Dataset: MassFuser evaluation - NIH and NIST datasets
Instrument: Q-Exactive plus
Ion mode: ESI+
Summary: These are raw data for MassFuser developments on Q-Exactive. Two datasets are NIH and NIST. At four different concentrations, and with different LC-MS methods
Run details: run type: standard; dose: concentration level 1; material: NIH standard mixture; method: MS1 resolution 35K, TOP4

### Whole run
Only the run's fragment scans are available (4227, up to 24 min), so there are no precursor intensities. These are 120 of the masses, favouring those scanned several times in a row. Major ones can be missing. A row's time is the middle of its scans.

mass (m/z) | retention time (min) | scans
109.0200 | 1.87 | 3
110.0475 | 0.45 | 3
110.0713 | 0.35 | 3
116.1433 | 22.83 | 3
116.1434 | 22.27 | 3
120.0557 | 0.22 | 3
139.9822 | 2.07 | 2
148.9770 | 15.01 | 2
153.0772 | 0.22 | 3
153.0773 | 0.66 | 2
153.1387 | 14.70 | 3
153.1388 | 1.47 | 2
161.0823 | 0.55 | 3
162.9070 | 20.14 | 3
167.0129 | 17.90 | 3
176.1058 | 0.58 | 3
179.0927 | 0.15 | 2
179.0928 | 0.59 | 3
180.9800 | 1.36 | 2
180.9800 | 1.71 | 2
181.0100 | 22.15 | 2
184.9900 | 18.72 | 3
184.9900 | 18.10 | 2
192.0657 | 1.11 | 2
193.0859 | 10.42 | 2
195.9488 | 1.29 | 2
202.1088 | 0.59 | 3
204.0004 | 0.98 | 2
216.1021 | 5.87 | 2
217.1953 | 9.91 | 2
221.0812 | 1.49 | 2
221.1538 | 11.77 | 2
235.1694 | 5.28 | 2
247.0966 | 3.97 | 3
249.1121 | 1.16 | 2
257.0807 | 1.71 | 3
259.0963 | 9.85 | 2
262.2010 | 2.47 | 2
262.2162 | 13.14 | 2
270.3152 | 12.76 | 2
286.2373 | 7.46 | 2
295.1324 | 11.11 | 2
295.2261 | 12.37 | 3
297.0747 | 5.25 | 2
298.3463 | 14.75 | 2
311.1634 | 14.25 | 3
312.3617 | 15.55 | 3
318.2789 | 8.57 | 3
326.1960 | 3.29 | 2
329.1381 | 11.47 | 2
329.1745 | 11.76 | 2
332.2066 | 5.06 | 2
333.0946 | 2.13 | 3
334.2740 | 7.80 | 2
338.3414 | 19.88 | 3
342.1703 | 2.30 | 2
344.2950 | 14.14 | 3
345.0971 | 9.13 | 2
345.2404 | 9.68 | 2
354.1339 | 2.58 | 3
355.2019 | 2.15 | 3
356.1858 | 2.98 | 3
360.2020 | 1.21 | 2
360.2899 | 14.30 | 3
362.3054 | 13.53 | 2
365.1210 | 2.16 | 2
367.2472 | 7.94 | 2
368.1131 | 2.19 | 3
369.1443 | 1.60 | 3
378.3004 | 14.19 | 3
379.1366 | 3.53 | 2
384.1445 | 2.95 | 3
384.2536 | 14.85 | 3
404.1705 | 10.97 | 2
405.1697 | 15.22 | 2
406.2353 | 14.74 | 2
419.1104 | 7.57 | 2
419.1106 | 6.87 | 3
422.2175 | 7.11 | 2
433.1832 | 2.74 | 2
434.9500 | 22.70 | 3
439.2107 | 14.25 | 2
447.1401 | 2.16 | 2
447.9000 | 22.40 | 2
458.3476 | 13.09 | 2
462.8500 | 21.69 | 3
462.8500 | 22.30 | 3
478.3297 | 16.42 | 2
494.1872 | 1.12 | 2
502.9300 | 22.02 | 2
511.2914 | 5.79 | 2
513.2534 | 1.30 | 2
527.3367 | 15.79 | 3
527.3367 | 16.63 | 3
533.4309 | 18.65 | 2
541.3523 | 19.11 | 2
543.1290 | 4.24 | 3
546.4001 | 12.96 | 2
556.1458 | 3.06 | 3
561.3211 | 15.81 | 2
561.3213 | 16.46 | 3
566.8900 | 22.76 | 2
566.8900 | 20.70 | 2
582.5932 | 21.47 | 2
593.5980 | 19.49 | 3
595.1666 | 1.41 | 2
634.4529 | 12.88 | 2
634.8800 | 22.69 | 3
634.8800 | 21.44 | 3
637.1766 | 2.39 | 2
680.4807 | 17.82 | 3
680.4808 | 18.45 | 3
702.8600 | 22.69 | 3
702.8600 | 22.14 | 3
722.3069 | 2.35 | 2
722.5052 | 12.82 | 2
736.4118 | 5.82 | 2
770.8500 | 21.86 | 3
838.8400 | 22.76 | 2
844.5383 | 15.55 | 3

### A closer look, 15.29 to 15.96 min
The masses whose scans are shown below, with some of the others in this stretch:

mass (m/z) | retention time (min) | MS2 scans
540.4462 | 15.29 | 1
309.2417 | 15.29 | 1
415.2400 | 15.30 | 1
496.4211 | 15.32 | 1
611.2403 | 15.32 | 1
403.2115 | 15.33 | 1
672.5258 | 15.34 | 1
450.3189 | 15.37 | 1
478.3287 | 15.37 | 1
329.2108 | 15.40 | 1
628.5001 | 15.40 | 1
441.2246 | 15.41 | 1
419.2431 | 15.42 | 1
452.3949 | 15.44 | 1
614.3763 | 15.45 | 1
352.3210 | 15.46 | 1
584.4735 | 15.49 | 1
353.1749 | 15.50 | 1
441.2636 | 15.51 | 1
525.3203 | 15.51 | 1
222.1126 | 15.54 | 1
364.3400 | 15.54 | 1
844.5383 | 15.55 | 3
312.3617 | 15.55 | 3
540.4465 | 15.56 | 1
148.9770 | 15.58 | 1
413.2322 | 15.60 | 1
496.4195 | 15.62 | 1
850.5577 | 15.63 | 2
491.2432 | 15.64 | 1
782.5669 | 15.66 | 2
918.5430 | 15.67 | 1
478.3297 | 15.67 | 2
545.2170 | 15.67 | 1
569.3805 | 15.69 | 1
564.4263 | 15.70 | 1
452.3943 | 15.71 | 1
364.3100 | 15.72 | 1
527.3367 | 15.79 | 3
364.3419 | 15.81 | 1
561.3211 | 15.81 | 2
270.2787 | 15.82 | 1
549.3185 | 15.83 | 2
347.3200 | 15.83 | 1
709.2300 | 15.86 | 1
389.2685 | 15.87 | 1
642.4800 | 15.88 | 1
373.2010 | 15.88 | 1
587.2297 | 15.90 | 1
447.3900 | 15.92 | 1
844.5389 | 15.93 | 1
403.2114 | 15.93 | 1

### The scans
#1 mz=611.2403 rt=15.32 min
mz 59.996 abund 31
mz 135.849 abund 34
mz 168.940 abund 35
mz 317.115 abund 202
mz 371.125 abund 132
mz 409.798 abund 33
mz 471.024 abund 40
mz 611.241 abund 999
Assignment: Ion formula probably C38H36NaO6+. Confidence 0.59.
Peak formulas, by exact mass:
317.115 C19H18NaO3+
371.125 C22H20NaO4+
611.241 precursor

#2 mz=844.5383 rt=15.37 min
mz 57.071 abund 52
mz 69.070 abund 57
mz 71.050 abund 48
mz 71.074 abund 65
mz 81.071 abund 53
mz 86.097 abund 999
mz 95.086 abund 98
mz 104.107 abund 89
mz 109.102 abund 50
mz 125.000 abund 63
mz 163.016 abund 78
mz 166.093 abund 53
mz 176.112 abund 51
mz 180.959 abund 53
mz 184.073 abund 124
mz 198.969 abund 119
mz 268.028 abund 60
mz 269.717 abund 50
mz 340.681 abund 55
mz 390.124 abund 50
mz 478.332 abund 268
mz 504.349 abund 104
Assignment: Small ions: 104.107 C5H14NO+, 95.086 C7H11+, 86.097 C5H12N+, 81.071 C6H9+, 69.070 C5H9+, 57.071 C4H9+.

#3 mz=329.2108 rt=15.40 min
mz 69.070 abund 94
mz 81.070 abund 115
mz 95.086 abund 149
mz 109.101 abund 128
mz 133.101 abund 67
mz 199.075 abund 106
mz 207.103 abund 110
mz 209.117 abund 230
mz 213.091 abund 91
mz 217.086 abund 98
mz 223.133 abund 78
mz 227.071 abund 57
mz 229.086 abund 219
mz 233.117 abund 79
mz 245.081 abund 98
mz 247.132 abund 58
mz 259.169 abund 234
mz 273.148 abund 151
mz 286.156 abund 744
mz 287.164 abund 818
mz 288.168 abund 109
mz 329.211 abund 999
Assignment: Composition C21H29O3+; not identified further. Confidence 0.99.
Peak formulas, by exact mass:
69.070 C5H9+
81.070 C6H9+
95.086 C7H11+
109.101 C8H13+
133.101 C10H13+
199.075 C13H11O2+
207.103 C12H15O3+
209.117 C12H17O3+
213.091 C14H13O2+
217.086 C13H13O3+
223.133 C13H19O3+
229.086 C14H13O3+
233.117 C14H17O3+ (C7H12 lost)
259.169 C17H23O2+ (C4H6O lost)
273.148 C17H21O3+ (C4H8 lost)
286.156 C18H22O3+•
287.164 C18H23O3+ (C3H6 lost)
329.211 precursor

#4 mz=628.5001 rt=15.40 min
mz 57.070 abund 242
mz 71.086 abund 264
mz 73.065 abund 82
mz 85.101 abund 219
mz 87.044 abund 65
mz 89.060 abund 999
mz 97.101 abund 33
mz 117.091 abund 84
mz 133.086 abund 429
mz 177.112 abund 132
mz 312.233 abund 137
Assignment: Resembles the [M+NH4]+ spectrum of Polidocanol (CCCCCCCCCCCCOCCOCCOCCOCCOCCOCCOCCOCCOCCO, m/z 600.4681); the precursor differs by +C2H4. So [M+NH4]+ of C32H66O10. Suggests C2H4 more (chain two carbons longer, or two methyls). The scaffold is a hypothesis.
Peak formulas, by exact mass:
57.070 C4H9+
71.086 C5H11+
73.065 C4H9O+
85.101 C6H13+
87.044 C4H7O2+
89.060 C4H9O2+
97.101 C7H13+
117.091 C6H13O2+
133.086 C6H13O3+
177.112 C8H17O4+

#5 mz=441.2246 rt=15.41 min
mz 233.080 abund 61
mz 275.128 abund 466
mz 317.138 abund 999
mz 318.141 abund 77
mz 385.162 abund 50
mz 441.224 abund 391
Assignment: C24H34NaO6+; most likely C24H34O6 as [M+Na]+. No structure assigned. Confidence 0.86. Likely class: Benzopyrans. Another ion of the same compound would help confirm this.
Peak formulas, by exact mass:
233.080 C13H13O4+
275.128 C16H19O4+
317.138 C18H21O5+
385.162 C20H26NaO6+ (C4H8 lost)
441.224 precursor

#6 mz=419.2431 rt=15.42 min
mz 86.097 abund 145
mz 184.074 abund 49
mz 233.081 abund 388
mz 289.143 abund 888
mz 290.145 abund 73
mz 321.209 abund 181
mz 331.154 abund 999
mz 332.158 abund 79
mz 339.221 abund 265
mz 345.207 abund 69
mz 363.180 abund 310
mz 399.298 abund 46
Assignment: Comes out with scan 5, and together they fit one molecule, C24H34O6, as [M+Na]+ there and [M+H]+ here. Without that clue: Mass differences fit C4H8 to 363.180. Small ions: 86.097 C5H12N+.

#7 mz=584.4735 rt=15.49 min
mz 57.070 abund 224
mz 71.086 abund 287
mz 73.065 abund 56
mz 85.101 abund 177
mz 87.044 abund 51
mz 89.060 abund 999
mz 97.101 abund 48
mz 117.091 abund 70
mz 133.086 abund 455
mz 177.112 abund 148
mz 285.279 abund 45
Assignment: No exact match. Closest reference: Polidocanol, CCCCCCCCCCCCOCCOCCOCCOCCOCCOCCOCCOCCOCCO ([M+NH4]+ 600.4681), shifted by -15.9949 (-O). That gives C30H62O9 ([M+NH4]+). Probably one oxygen fewer (a deoxy form); the site is not known. The formula is firmer than the structure.
Peak formulas, by exact mass:
57.070 C4H9+
71.086 C5H11+
73.065 C4H9O+
85.101 C6H13+
87.044 C4H7O2+
89.060 C4H9O2+
97.101 C7H13+
117.091 C6H13O2+
133.086 C6H13O3+
177.112 C8H17O4+
285.279 C18H37O2+

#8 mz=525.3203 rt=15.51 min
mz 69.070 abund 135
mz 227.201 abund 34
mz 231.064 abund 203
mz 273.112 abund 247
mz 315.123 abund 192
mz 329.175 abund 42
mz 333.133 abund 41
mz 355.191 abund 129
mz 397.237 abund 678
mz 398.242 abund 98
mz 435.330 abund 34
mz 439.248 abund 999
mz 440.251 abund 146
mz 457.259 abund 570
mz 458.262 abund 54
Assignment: C32H45O6+; most likely C32H44O6 as [M+H]+. No structure assigned. Confidence 0.98.
Peak formulas, by exact mass:
69.070 C5H9+
273.112 C16H17O4+
315.123 C18H19O5+
329.175 C20H25O4+
333.133 C18H21O6+
355.191 C22H27O4+
397.237 C25H33O4+
439.248 C27H35O5+ (C5H10O lost)
457.259 C27H37O6+ (C5H8 lost)

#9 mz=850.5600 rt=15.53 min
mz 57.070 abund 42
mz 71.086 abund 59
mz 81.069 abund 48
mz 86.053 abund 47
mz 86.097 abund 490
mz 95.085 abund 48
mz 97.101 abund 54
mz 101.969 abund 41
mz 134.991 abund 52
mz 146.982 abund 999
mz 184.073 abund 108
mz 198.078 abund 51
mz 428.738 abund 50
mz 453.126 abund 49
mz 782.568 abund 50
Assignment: Small ions: 97.101 C7H13+, 86.097 C5H12N+, 71.086 C5H11+.

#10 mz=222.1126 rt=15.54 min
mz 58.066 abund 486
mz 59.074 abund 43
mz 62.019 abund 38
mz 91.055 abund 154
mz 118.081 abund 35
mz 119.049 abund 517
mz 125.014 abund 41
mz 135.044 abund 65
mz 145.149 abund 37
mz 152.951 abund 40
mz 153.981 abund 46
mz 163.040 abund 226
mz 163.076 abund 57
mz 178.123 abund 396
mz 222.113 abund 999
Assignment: Composition C12H16NO3+; not identified further. Confidence 1.00.
Ranked candidates for C12H16NO3 [M]+:
0.09 C[N+](C)(C)CC(=O)c1ccc(C(=O)O)cc1 (in silico)
0.07 C[N+](C)(C)C(C(=O)O)C(=O)c1ccccc1 (in silico)
0.84 not listed
Peak formulas, by exact mass:
58.066 C3H8N+
91.055 C7H7+
119.049 C8H7O+
135.044 C8H7O2+ (C4H9NO lost)
163.040 C9H7O3+ (C3H9N lost)
163.076 C10H11O2+ (C2H5NO lost)
178.123 C11H16NO+ (CO2 lost)
222.113 precursor

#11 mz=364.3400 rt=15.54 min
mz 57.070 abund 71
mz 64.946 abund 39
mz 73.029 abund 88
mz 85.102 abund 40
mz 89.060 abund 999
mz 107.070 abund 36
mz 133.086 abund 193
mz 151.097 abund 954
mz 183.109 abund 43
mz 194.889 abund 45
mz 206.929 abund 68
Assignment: [M+NH4]+ of C20H42O4; a weak lead is 2-[2-(2-tetradecoxyethoxy)ethoxy]ethanol, CCCCCCCCCCCCCCOCCOCCOCCO or something close to it. Confidence 0.59. Likely class: Organooxygen compounds.
Peak formulas, by exact mass:
57.070 C4H9+
73.029 C3H5O2+
85.102 C6H13+
151.097 C6H15O4+

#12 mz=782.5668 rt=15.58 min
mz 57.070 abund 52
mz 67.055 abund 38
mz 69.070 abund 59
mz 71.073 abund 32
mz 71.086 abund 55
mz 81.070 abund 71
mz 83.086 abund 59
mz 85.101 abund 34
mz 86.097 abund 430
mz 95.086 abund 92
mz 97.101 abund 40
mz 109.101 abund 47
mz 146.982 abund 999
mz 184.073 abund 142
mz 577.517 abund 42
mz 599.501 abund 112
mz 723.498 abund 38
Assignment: Lipid PC 34:1 (C42H82NO8P, [M+Na]+); chains and positions are not fixed. Confidence 0.93.
Peak formulas, by exact mass:
57.070 C4H9+
69.070 C5H9+
71.086 C5H11+
81.070 C6H9+
83.086 C6H11+
86.097 C5H12N+
95.086 C7H11+
97.101 C7H13+
109.101 C8H13+
146.982 C2H5NaO4P+
599.501 C37H68NaO4+

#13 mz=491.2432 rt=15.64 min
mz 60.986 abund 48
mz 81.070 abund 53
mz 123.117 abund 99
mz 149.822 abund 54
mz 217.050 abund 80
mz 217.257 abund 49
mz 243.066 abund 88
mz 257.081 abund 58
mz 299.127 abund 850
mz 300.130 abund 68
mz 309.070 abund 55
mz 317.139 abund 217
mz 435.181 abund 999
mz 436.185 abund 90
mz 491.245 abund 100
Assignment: C30H35O6+; most likely C30H34O6 as [M+H]+. No structure assigned. Confidence 0.90.
Peak formulas, by exact mass:
81.070 C6H9+
123.117 C9H15+
217.050 C12H9O4+
243.066 C14H11O4+
257.081 C15H13O4+
299.127 C18H19O4+
317.139 C18H21O5+
435.181 C26H27O6+ (C4H8 lost)
491.245 precursor

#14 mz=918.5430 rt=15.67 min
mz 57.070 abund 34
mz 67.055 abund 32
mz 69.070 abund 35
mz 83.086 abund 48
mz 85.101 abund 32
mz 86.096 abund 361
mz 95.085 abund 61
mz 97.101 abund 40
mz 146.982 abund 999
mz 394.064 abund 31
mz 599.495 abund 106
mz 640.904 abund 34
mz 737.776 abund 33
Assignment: Small ions: 95.085 C7H11+, 86.096 C5H12N+.

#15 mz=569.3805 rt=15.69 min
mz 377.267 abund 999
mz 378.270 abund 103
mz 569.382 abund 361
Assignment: Composition C33H54NaO6+; not identified further. Another ion of the same compound would help confirm this. Confidence 0.91.
Peak formulas, by exact mass:
377.267 C21H38NaO4+
569.382 precursor

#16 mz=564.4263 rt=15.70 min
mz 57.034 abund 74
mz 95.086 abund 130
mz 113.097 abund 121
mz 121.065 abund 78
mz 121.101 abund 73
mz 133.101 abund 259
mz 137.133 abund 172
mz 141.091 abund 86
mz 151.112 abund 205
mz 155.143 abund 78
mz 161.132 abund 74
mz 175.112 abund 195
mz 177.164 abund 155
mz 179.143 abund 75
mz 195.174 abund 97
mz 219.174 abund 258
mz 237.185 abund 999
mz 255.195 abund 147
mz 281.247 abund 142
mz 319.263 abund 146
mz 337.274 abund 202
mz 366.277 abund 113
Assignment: Composition C33H58NO6+; not identified further. Confidence 0.93.
Peak formulas, by exact mass:
57.034 C3H5O+
95.086 C7H11+
113.097 C7H13O+
121.065 C8H9O+
121.101 C9H13+
133.101 C10H13+
137.133 C10H17+
141.091 C8H13O2+
151.112 C10H15O+
155.143 C10H19O+
161.132 C12H17+
175.112 C12H15O+
177.164 C13H21+
179.143 C12H19O+
195.174 C13H23O+
219.174 C15H23O+
237.185 C15H25O2+
255.195 C15H27O3+
281.247 C18H33O2+
319.263 C21H35O2+
337.274 C21H37O3+
366.277 C22H38O4+•

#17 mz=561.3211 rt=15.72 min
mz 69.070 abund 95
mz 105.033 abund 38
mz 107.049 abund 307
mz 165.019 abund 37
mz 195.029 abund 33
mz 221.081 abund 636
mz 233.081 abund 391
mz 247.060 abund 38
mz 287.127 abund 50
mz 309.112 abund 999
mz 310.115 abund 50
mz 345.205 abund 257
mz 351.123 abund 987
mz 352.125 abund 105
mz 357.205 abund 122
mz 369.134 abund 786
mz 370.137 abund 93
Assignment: C35H45O6+; most likely C35H44O6 as [M+H]+. No structure assigned. Confidence 0.99. Likely class: Phenylpropanoic acids.
Ranked candidates for C35H44O6 [M+H]+:
0.29 Brasiliensophyllic acid b, C=C(C)C1CC(CC2(CC=C(C)C)C(=O)C3=C(OC(C)C(C)C3=O)C(C(CC(=O)O)c3ccccc3)=C2O)C1(C)C
0.22 C=C(C)C(CC=C(C)C)CC1(CC=C(C)C)C(=O)C(C(CC(=O)O)c2ccccc2)=C(O)C2=C1OC(C)C(C)C2=O
0.49 not listed
Peak formulas, by exact mass:
69.070 C5H9+
107.049 C7H7O+
221.081 C12H13O4+
233.081 C13H13O4+
287.127 C17H19O4+
309.112 C19H17O4+
351.123 C21H19O5+
357.205 C22H29O4+
369.134 C21H21O6+

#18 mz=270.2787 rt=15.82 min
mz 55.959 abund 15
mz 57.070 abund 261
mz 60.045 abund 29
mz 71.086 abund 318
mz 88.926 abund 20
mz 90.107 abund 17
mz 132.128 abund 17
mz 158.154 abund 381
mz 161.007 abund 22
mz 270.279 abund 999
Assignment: C17H36NO+; most likely C17H35NO as [M+H]+. No structure assigned. Confidence 0.97.
Ranked candidates for C17H35NO [M+H]+:
0.28 N,N-bis(2-ethylhexyl)formamide, CCCCC(CC)CN(C=O)CC(CC)CCCC
0.06 N,N-dioctylformamide, CCCCCCCCN(C=O)CCCCCCCC
0.04 N-octylnonanamide, CCCCCCCCNC(=O)CCCCCCCC
0.62 not listed
Peak formulas, by exact mass:
57.070 C4H9+
60.045 C2H6NO+
71.086 C5H11+
158.154 C9H20NO+
270.279 precursor

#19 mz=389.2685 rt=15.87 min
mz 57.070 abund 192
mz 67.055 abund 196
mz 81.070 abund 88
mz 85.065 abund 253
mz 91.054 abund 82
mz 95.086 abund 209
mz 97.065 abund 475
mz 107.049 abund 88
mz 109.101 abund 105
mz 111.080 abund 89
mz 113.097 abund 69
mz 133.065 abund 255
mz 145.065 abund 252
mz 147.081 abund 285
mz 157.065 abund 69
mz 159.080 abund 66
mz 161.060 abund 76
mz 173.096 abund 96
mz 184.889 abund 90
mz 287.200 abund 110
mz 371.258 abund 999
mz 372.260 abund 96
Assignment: Composition C24H37O4+; not identified further. Confidence 0.99.
Peak formulas, by exact mass:
57.070 C4H9+
67.055 C5H7+
81.070 C6H9+
85.065 C5H9O+
91.054 C7H7+
95.086 C7H11+
97.065 C6H9O+
107.049 C7H7O+
109.101 C8H13+
111.080 C7H11O+
113.097 C7H13O+
133.065 C9H9O+
145.065 C10H9O+
147.081 C10H11O+
157.065 C11H9O+
159.080 C11H11O+
161.060 C10H9O2+
173.096 C12H13O+
287.200 C19H27O2+
371.258 C24H35O3+ (H2O lost)

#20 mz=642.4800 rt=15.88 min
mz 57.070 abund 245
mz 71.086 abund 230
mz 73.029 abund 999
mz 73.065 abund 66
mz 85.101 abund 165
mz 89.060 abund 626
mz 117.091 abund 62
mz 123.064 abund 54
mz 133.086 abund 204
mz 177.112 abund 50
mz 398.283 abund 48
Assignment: C32H68NO11+; most likely C32H64O11 as [M+NH4]+. No structure assigned. Confidence 0.97.
Ranked candidates for C32H64O11 [M+NH4]+:
0.15 CCCCCCCCCCCCCOCCOCCOCCOCCOCCOCCOCCOCCOCCOC=O (in silico)
0.05 CCCCCCCCCCCCCOCCOCCOCCOCCOCCOCCOCCOCCOCCC(=O)O
0.80 not listed
Peak formulas, by exact mass:
57.070 C4H9+
71.086 C5H11+
73.029 C3H5O2+
73.065 C4H9O+
85.101 C6H13+
89.060 C4H9O2+
117.091 C6H13O2+
133.086 C6H13O3+
177.112 C8H17O4+

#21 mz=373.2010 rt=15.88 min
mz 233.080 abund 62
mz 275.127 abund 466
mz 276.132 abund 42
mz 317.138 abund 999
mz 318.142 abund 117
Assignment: C22H29O5+; most likely C22H28O5 as [M+H]+. No structure assigned. Confidence 1.00. Likely class: Coumarins and derivatives.
Ranked candidates for C22H28O5 [M+H]+:
0.20 Mammea B/BA, CCCc1cc(=O)oc2c(C(=O)CC(C)C)c(O)c(CC=C(C)C)c(O)c12
0.09 Dihydrocostatolide, CCCc1cc(=O)oc2c3c(c4c(c12)OC(C)(C)CC4)OC(C)C(C)C3O
0.08 Isomammein, CCCc1cc(=O)oc2c(CC=C(C)C)c(O)c(C(=O)CC(C)C)c(O)c12
0.04 CCCC1CC(=O)Oc2c(CC=C(C)C)c(O)c3c(c21)OC(C)C(C)C3=O
0.59 not listed
Peak formulas, by exact mass:
233.080 C13H13O4+
275.127 C16H19O4+ (C6H10O lost)
317.138 C18H21O5+ (C4H8 lost)

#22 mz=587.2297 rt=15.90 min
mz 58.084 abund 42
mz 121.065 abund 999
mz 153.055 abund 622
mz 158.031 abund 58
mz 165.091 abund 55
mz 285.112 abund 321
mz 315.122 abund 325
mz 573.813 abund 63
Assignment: Small ions: 153.055 C8H9O3+, 121.065 C8H9O+. Candidate ion formulas, none certain: C34H35O9+, score 0.13.

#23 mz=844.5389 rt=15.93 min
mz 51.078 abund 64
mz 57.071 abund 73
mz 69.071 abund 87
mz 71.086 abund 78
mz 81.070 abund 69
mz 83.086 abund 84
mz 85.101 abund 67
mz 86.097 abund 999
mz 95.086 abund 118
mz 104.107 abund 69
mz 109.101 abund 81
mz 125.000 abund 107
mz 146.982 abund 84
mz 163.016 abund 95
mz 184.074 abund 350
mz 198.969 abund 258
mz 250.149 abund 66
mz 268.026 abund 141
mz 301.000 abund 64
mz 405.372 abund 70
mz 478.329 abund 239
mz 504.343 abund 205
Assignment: Small ions: 109.101 C8H13+, 104.107 C5H14NO+, 95.086 C7H11+, 86.097 C5H12N+, 85.101 C6H13+, 83.086 C6H11+, 81.070 C6H9+, 71.086 C5H11+, 69.071 C5H9+, 57.071 C4H9+.

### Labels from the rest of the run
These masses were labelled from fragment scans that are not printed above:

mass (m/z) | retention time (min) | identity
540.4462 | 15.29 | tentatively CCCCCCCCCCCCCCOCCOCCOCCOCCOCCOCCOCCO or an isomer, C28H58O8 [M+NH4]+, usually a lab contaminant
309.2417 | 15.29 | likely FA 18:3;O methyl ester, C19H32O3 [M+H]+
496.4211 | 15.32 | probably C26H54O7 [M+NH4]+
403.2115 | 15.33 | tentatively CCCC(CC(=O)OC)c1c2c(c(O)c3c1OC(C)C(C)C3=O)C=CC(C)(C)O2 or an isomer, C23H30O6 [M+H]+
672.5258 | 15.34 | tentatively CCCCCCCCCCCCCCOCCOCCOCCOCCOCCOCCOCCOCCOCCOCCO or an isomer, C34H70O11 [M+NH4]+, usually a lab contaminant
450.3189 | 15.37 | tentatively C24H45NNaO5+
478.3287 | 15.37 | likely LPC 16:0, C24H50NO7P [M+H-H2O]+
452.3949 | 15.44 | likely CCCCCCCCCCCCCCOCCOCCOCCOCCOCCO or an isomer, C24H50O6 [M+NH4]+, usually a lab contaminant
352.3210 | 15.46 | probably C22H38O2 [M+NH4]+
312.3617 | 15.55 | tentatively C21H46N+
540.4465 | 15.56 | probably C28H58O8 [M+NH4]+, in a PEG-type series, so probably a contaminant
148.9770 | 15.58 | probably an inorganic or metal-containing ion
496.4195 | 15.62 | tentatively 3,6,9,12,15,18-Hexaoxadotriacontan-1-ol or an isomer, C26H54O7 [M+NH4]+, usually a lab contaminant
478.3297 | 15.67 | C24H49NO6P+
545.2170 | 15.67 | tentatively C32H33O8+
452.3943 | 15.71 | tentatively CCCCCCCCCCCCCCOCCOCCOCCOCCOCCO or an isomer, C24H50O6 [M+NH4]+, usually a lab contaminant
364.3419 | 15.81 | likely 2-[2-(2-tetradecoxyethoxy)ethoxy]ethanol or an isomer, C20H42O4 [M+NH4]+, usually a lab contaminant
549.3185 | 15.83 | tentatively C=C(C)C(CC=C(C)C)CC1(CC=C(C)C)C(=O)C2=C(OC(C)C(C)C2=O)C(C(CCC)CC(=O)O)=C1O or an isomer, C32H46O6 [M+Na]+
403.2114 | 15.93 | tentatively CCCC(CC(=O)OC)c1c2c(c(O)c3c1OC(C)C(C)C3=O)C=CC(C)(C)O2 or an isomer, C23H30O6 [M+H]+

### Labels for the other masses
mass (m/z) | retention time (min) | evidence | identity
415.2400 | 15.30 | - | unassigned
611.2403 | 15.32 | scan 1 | tentatively C38H36NaO6+
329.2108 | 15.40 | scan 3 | C21H29O3+
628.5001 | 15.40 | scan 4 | probably C32H66O10 [M+NH4]+, in a PEG-type series, so probably a contaminant
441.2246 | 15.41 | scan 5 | probably C24H34O6 [M+Na]+
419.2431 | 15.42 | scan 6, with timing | probably [M+H]+ of the molecule that gives 441.2246 (C24H34O6)
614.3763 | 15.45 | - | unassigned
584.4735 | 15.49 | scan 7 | probably C30H62O9 [M+NH4]+, in a PEG-type series, so probably a contaminant
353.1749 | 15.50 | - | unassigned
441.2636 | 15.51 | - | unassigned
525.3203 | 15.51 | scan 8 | probably C32H44O6 [M+H]+
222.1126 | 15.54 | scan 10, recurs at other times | C12H16NO3+ (perhaps background, or a peak's tail)
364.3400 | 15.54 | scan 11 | tentatively 2-[2-(2-tetradecoxyethoxy)ethoxy]ethanol or an isomer, C20H42O4 [M+NH4]+, usually a lab contaminant
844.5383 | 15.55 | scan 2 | unassigned
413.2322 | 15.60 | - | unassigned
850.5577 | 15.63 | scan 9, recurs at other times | unassigned (perhaps background, or a peak's tail)
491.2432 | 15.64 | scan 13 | probably C30H34O6 [M+H]+
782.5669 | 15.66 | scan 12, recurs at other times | PC 34:1, C42H82NO8P [M+Na]+ (perhaps background, or a peak's tail)
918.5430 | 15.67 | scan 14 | unassigned
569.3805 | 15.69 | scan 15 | probably C33H54NaO6+
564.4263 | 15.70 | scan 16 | C33H58NO6+
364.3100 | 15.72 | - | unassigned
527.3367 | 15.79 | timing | probably [M+H]+ of the molecule that gives 549.3185 (C32H46O6)
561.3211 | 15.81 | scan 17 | probably C35H44O6 [M+H]+
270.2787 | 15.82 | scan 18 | probably C17H35NO [M+H]+
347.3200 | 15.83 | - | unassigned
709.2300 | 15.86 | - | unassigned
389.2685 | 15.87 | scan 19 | C24H37O4+
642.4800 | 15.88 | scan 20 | probably C32H64O11 [M+NH4]+
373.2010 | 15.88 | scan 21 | probably C22H28O5 [M+H]+
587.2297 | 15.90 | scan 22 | unassigned
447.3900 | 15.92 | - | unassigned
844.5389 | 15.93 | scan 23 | unassigned

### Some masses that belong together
- At 15.41 min, 2 masses probably come from one molecule, C24H34O6: 441.2246 [M+Na]+ and 419.2431 [M+H]+.
- At 15.83 min, 2 masses probably come from one molecule, tentatively C=C(C)C(CC=C(C)C)CC1(CC=C(C)C)C(=O)C2=C(OC(C)C(C)C2=O)C(C(CCC)CC(=O)O)=C1O or an isomer (C32H46O6): 549.3185 [M+Na]+ and 527.3367 [M+H]+.